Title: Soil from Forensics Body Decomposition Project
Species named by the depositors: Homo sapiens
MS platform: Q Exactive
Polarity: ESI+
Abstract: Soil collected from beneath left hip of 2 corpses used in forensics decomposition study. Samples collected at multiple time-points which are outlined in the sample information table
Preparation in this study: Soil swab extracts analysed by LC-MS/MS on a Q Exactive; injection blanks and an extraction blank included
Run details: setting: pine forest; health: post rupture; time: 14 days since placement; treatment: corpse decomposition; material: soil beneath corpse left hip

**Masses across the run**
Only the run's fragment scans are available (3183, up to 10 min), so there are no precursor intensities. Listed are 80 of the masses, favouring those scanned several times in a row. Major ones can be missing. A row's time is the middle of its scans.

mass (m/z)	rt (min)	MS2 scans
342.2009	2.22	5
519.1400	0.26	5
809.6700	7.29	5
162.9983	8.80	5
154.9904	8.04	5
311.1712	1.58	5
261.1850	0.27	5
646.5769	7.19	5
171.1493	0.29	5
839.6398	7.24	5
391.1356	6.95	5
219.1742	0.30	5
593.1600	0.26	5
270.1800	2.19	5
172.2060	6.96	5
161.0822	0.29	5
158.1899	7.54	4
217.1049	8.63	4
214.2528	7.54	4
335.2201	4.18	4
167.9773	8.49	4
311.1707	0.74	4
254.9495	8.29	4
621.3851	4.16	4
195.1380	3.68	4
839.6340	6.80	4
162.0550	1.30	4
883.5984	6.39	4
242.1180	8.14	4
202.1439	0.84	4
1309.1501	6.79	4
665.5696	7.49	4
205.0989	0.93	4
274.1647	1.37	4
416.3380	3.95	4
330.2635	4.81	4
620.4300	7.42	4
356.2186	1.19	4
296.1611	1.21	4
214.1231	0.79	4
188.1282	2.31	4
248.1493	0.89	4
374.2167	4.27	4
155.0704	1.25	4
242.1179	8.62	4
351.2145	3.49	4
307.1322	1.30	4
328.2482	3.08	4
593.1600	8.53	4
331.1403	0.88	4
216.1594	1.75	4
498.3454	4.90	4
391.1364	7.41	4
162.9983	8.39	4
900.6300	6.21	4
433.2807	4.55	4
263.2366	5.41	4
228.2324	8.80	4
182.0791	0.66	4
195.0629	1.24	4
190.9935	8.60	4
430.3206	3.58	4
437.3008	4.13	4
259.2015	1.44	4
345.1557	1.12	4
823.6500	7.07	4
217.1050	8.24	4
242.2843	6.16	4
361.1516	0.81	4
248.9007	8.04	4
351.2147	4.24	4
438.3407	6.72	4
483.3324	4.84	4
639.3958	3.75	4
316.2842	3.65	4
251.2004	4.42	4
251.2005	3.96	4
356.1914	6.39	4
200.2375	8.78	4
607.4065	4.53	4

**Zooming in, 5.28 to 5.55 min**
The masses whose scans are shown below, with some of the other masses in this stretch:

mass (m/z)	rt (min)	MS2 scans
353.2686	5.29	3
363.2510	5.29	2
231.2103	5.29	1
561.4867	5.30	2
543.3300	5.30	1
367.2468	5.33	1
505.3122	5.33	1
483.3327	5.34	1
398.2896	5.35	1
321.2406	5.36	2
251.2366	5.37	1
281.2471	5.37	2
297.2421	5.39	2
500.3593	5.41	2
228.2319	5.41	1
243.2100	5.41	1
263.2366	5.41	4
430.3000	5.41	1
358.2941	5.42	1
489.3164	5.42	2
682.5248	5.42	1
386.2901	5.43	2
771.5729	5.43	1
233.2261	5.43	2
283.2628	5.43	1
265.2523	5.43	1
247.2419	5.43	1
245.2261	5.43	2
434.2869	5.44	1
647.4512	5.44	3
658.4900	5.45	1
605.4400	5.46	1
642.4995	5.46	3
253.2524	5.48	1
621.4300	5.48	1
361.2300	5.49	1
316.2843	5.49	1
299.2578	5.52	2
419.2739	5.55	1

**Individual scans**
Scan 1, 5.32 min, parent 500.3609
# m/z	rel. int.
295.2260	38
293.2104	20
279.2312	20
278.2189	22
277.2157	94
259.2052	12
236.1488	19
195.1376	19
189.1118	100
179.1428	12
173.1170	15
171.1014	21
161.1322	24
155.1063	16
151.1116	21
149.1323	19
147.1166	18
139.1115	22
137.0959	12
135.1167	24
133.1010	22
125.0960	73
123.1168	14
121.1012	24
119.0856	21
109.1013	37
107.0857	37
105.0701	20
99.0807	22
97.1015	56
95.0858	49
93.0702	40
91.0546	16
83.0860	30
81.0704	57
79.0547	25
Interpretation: C27H50NO7+; most likely C27H46O7 as [M+NH4]+. No structure assigned.
Annotated peaks:
295.2260: C18H31O3+
293.2104: C18H29O3+
279.2312: C18H31O2+
277.2157: C18H29O2+
259.2052: C18H27O+
236.1488: C10H22NO5+
195.1376: C12H19O2+
189.1118: C9H17O4+
179.1428: C12H19O+
173.1170: C9H17O3+
171.1014: C9H15O3+
161.1322: C12H17+
155.1063: C9H15O2+
151.1116: C10H15O+
149.1323: C11H17+
147.1166: C11H15+
139.1115: C9H15O+
137.0959: C9H13O+
135.1167: C10H15+
123.1168: C9H15+
119.0856: C9H11+
109.1013: C8H13+
107.0857: C8H11+
105.0701: C8H9+
99.0807: C6H11O+
97.1015: C7H13+
95.0858: C7H11+
93.0702: C7H9+
91.0546: C7H7+
83.0860: C6H11+
81.0704: C6H9+
79.0547: C6H7+

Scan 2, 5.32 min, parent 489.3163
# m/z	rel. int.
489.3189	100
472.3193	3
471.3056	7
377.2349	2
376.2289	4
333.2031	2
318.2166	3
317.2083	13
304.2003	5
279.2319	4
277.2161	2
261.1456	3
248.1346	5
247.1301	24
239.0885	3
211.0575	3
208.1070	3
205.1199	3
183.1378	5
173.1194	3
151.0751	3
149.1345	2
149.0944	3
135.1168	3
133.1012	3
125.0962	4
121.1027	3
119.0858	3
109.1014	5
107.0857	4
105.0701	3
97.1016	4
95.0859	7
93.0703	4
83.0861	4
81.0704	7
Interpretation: Mass differences fit H2O to 471.3056. Ranked ion formulas (unconfirmed): C24H45N2O8+ 0.78. The first would be C24H44N2O8 as [M+H]+. If C24H45N2O8+: fragment formulas: 471.3056 C24H43N2O7+, 333.2031 C15H29N2O6+, 317.2083 C15H29N2O5+, 279.2319 C18H31O2+, 277.2161 C18H29O2+, 261.1456 C11H21N2O5+, 247.1301 C10H19N2O5+, 239.0885 C7H15N2O7+, 183.1378 C11H19O2+, 151.0751 C9H11O2+, 135.1168 C10H15+, 119.0858 C9H11+, 109.1014 C8H13+, 107.0857 C8H11+, 105.0701 C8H9+, 97.1016 C7H13+, 95.0859 C7H11+, 93.0703 C7H9+, 83.0861 C6H11+, 81.0704 C6H9+.

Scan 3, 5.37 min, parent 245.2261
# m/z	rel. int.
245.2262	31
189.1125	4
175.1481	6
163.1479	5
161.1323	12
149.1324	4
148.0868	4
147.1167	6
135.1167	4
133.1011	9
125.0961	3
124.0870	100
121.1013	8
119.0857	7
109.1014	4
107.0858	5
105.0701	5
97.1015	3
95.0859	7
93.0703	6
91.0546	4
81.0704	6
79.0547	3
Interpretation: Composition C18H29+; not identified further. Much of the strong signal is not assigned to this ion.

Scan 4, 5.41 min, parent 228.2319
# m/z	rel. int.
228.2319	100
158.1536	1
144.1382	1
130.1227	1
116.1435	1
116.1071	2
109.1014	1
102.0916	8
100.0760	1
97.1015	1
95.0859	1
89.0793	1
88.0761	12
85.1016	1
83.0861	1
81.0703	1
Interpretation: [M+H]+ of C14H29NO; probably Tetradecanamide, CCCCCCCCCCCCCC(N)=O or a near isomer. Class: Fatty Acyls.
Annotated peaks:
228.2319: C14H30NO+ precursor
158.1536: C9H20NO+
144.1382: C8H18NO+
130.1227: C7H16NO+
116.1435: C7H18N+
116.1071: C6H14NO+
109.1014: C8H13+
102.0916: C5H12NO+
100.0760: C5H10NO+
97.1015: C7H13+
95.0859: C7H11+
88.0761: C4H10NO+
85.1016: C6H13+
83.0861: C6H11+
81.0703: C6H9+

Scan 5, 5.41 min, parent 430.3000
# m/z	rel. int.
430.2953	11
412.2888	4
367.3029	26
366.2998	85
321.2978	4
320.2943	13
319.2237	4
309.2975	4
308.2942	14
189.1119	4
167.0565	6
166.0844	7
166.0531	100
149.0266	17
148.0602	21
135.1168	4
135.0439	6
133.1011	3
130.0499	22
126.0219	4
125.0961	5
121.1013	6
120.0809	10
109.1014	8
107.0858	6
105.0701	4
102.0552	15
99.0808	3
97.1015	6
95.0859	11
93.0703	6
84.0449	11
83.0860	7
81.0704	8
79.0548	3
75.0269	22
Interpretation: C23H44NO4S+; most likely C23H43NO4S as [M+H]+. No structure assigned. Class: Carboxylic acids and derivatives.
Annotated peaks:
430.2953: C23H44NO4S+ precursor
412.2888: C23H42NO3S+
366.2998: C22H40NO3+
320.2943: C21H38NO+
308.2942: C20H38NO+
166.0531: C5H12NO3S+
149.0266: C5H9O3S+
148.0602: C5H10NO4+
135.1168: C10H15+
135.0439: C8H7O2+
130.0499: C5H8NO3+
126.0219: C2H8NO3S+
120.0809: C8H10N+
109.1014: C8H13+
107.0858: C8H11+
102.0552: C4H8NO2+
97.1015: C7H13+
95.0859: C7H11+
93.0703: C7H9+
84.0449: C4H6NO+
83.0860: C6H11+
81.0704: C6H9+
75.0269: C3H7S+

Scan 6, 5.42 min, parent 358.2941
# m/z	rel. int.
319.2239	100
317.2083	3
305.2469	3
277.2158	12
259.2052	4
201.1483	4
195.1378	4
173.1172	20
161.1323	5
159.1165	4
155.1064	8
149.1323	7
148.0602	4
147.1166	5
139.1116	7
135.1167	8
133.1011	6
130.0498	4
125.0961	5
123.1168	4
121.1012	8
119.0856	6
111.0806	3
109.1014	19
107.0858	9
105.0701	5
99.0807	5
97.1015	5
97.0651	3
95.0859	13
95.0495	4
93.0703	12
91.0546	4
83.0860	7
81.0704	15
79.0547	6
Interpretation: Composition C20H40NO4+; not identified further. Much of the strong signal is not assigned to this ion.

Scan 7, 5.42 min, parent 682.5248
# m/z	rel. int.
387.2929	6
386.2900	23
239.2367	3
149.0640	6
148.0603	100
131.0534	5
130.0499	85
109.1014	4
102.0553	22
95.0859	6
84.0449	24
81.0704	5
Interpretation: By mass alone: 130.0499 C5H8NO3+, 102.0553 C4H8NO2+, 95.0859 C7H11+, 84.0449 C4H6NO+. Possible markers: 84.0449 (glutamate or glutamine fragment).

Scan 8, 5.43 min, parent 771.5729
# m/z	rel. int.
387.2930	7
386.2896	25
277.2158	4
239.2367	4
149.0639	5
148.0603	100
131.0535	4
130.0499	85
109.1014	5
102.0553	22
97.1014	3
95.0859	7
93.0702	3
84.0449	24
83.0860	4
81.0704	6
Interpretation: [2M+H]+ of C21H39NO5; probably N-Palmitoyl glutamic acid, CCCCCCCCCCCCCCCC(=O)NC(CCC(=O)O)C(=O)O or a near isomer. Class: Carboxylic acids and derivatives. This ion alone may not settle the call.
Annotated peaks:
386.2896: C21H40NO5+
148.0603: C5H10NO4+
130.0499: C5H8NO3+
109.1014: C8H13+
102.0553: C4H8NO2+
95.0859: C7H11+
84.0449: C4H6NO+
81.0704: C6H9+

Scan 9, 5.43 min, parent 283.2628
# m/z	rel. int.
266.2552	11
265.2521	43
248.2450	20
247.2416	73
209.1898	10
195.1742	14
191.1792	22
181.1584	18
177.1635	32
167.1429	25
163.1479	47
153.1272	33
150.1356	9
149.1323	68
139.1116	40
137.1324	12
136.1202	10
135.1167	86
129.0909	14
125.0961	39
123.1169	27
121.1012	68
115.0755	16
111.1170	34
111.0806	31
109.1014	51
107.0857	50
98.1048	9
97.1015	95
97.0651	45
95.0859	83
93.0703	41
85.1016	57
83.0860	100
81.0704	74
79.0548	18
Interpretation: Composition C18H35O2+; not identified further.
Annotated peaks:
265.2521: C18H33O+
247.2416: C18H31+
209.1898: C14H25O+
195.1742: C13H23O+
181.1584: C12H21O+
167.1429: C11H19O+
153.1272: C10H17O+
149.1323: C11H17+
139.1116: C9H15O+
137.1324: C10H17+
135.1167: C10H15+
129.0909: C7H13O2+
123.1169: C9H15+
115.0755: C6H11O2+
111.1170: C8H15+
111.0806: C7H11O+
109.1014: C8H13+
107.0857: C8H11+
97.1015: C7H13+
97.0651: C6H9O+
95.0859: C7H11+
93.0703: C7H9+
85.1016: C6H13+
83.0860: C6H11+
81.0704: C6H9+
79.0548: C6H7+

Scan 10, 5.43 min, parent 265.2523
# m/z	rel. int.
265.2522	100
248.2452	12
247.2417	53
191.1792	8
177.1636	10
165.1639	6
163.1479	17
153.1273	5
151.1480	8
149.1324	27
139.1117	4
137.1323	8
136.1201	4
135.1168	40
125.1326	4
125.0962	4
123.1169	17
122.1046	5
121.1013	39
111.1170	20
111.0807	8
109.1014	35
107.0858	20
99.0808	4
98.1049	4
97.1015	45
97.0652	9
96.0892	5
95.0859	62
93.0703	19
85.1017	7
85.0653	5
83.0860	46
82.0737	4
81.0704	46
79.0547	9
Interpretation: Composition C18H33O+; not identified further.
Annotated peaks:
265.2522: C18H33O+ precursor
247.2417: C18H31+
191.1792: C14H23+
177.1636: C13H21+
165.1639: C12H21+
163.1479: C12H19+
153.1273: C10H17O+
151.1480: C11H19+
149.1324: C11H17+
139.1117: C9H15O+
137.1323: C10H17+
135.1168: C10H15+
125.1326: C9H17+
123.1169: C9H15+
111.1170: C8H15+
111.0807: C7H11O+
109.1014: C8H13+
107.0858: C8H11+
99.0808: C6H11O+
97.1015: C7H13+
97.0652: C6H9O+
95.0859: C7H11+
93.0703: C7H9+
85.1017: C6H13+
85.0653: C5H9O+
83.0860: C6H11+
81.0704: C6H9+
79.0547: C6H7+

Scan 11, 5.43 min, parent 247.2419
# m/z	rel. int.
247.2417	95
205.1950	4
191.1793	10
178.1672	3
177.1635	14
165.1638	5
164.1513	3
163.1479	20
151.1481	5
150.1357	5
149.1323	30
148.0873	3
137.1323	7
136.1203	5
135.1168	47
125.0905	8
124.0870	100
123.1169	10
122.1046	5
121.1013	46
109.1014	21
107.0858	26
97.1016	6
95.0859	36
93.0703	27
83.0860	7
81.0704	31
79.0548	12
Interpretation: Composition C18H31+; not identified further.
Possible structures (probability):
16% octadeca-7,9,12-trien-6-ol, CCCCCC=CCC=CC=CC(O)CCCCC as [M+H-H2O]+
8% octadeca-9,12,15-trien-8-ol, CCC=CCC=CCC=CC(O)CCCCCCC as [M+H-H2O]+
6% octadeca-3,6,9,12-tetraene, CCC=CCC=CCC=CCC=CCCCCC as [M+H]+
70% none of these
Annotated peaks:
247.2417: C18H31+ precursor
205.1950: C15H25+
191.1793: C14H23+
177.1635: C13H21+
165.1638: C12H21+
163.1479: C12H19+
151.1481: C11H19+
149.1323: C11H17+
137.1323: C10H17+
135.1168: C10H15+
123.1169: C9H15+
109.1014: C8H13+
107.0858: C8H11+
97.1016: C7H13+
95.0859: C7H11+
93.0703: C7H9+
83.0860: C6H11+
81.0704: C6H9+
79.0548: C6H7+

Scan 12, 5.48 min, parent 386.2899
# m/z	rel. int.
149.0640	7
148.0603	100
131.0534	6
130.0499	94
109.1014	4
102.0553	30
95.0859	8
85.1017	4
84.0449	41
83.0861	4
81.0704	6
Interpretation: Appears at about the same time as scan 8, and together they fit one molecule, C21H39NO5, as [2M+H]+ there and [M+H]+ here. Without that clue: C21H39NO5, [M+H]+, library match (level 2). SMILES CCCCCCCCCCCCCCCC(=O)NC(CCC(=O)O)C(=O)O Chain, branch and double-bond positions are not determined.
Annotated peaks:
148.0603: C5H10NO4+
130.0499: C5H8NO3+
109.1014: C8H13+
102.0553: C4H8NO2+
95.0859: C7H11+
85.1017: C6H13+
84.0449: C4H6NO+
83.0861: C6H11+
81.0704: C6H9+

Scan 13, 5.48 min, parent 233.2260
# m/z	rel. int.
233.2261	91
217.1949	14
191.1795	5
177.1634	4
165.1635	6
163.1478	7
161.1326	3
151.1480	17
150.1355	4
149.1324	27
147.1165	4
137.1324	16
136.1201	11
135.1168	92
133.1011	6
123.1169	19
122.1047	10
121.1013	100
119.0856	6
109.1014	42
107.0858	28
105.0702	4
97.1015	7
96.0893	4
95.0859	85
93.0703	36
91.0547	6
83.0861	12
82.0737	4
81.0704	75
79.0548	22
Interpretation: Composition C17H29+; not identified further.
Annotated peaks:
233.2261: C17H29+ precursor
217.1949: C16H25+
191.1795: C14H23+
165.1635: C12H21+
163.1478: C12H19+
151.1480: C11H19+
149.1324: C11H17+
137.1324: C10H17+
135.1168: C10H15+
123.1169: C9H15+
119.0856: C9H11+
109.1014: C8H13+
107.0858: C8H11+
105.0702: C8H9+
97.1015: C7H13+
95.0859: C7H11+
93.0703: C7H9+
91.0547: C7H7+
83.0861: C6H11+
81.0704: C6H9+
79.0548: C6H7+

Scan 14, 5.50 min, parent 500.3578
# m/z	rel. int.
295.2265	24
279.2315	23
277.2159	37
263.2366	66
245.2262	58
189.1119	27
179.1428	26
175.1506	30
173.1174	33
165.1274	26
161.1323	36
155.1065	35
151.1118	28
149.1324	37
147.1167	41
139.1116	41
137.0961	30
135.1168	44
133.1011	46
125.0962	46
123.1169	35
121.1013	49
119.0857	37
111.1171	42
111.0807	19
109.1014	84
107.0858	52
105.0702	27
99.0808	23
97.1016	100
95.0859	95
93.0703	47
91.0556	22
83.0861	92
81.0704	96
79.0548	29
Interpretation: C27H50NO7+; most likely C27H46O7 as [M+NH4]+. No structure assigned.
Annotated peaks:
295.2265: C18H31O3+
279.2315: C18H31O2+
277.2159: C18H29O2+
263.2366: C18H31O+
245.2262: C18H29+
189.1119: C9H17O4+
179.1428: C12H19O+
173.1174: C9H17O3+
165.1274: C11H17O+
161.1323: C12H17+
155.1065: C9H15O2+
151.1118: C10H15O+
149.1324: C11H17+
147.1167: C11H15+
139.1116: C9H15O+
137.0961: C9H13O+
135.1168: C10H15+
123.1169: C9H15+
119.0857: C9H11+
111.1171: C8H15+
111.0807: C7H11O+
109.1014: C8H13+
107.0858: C8H11+
105.0702: C8H9+
99.0808: C6H11O+
97.1016: C7H13+
95.0859: C7H11+
93.0703: C7H9+
83.0861: C6H11+
81.0704: C6H9+
79.0548: C6H7+

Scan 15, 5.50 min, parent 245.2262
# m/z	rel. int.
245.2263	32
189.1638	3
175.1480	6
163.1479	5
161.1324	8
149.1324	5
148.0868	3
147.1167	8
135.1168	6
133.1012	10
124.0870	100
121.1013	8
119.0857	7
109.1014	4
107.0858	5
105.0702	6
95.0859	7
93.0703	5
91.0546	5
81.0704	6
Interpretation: Composition C18H29+; not identified further. Much of the strong signal is not assigned to this ion.

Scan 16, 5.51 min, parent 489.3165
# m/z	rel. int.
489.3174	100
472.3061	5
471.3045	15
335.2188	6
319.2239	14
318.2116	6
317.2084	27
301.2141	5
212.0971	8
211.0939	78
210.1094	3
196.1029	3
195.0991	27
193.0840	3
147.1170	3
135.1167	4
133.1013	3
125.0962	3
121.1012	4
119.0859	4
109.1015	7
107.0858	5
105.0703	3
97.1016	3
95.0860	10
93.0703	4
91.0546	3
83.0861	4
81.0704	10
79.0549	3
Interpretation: By mass alone: 135.1167 C10H15+, 109.1015 C8H13+, 107.0858 C8H11+, 95.0860 C7H11+, 93.0703 C7H9+, 83.0861 C6H11+, 81.0704 C6H9+.

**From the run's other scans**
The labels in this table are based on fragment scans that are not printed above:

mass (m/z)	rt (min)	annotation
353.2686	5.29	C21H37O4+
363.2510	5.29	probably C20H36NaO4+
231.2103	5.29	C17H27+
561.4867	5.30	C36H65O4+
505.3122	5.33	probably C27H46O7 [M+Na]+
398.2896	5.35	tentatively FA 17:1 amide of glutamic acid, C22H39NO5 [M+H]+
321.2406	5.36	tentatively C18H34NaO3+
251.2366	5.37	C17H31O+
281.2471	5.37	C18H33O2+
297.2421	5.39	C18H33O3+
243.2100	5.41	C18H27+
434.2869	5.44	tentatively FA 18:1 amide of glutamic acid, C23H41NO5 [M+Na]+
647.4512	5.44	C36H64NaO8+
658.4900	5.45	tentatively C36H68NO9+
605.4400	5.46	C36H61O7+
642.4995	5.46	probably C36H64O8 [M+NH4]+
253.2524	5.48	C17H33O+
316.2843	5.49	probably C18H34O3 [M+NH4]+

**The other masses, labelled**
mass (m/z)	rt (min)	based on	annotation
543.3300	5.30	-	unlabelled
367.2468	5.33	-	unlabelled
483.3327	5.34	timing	probably [M+H]+ of the molecule that gives 500.3593 (C27H46O7)
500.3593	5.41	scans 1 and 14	probably C27H46O7 [M+NH4]+
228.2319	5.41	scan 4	likely Tetradecanamide or an isomer, C14H29NO [M+H]+, usually a lab contaminant
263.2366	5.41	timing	probably [M+H-2H2O]+ of the molecule that gives 316.2843 (C18H34O3)
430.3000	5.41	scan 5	probably C23H43NO4S [M+H]+
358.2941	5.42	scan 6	probably C20H40NO4+ (the spectrum may be mixed)
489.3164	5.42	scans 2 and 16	unlabelled
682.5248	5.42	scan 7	unlabelled
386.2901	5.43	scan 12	putatively CCCCCCCCCCCCCCCC(=O)NC(CCC(=O)O)C(=O)O or an isomer, C21H39NO5 [M+H]+
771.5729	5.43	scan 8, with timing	likely N-Palmitoyl glutamic acid or an isomer, C21H39NO5 [2M+H]+, though it may just be [2M+H]+ of the molecule that gives 386.2901 (putatively CCCCCCCCCCCCCCCC(=O)NC(CCC(=O)O)C(=O)O or an isomer)
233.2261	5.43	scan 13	C17H29+
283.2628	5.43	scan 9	C18H35O2+
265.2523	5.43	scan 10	C18H33O+
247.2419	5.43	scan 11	C18H31+
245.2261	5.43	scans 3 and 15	probably C18H29+ (the spectrum may be mixed)
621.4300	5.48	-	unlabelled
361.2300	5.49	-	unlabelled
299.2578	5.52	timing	probably [M+H]+ of the molecule that gives 316.2843 (C18H34O3)
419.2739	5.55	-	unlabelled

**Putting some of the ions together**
- At 5.41 min, 2 masses probably come from one molecule, C27H46O7: 500.3593 [M+NH4]+ and 483.3327 [M+H]+.
- At 5.49 min, 3 masses probably come from one molecule, C18H34O3: 316.2843 [M+NH4]+, 299.2578 [M+H]+ and 263.2366 [M+H-2H2O]+.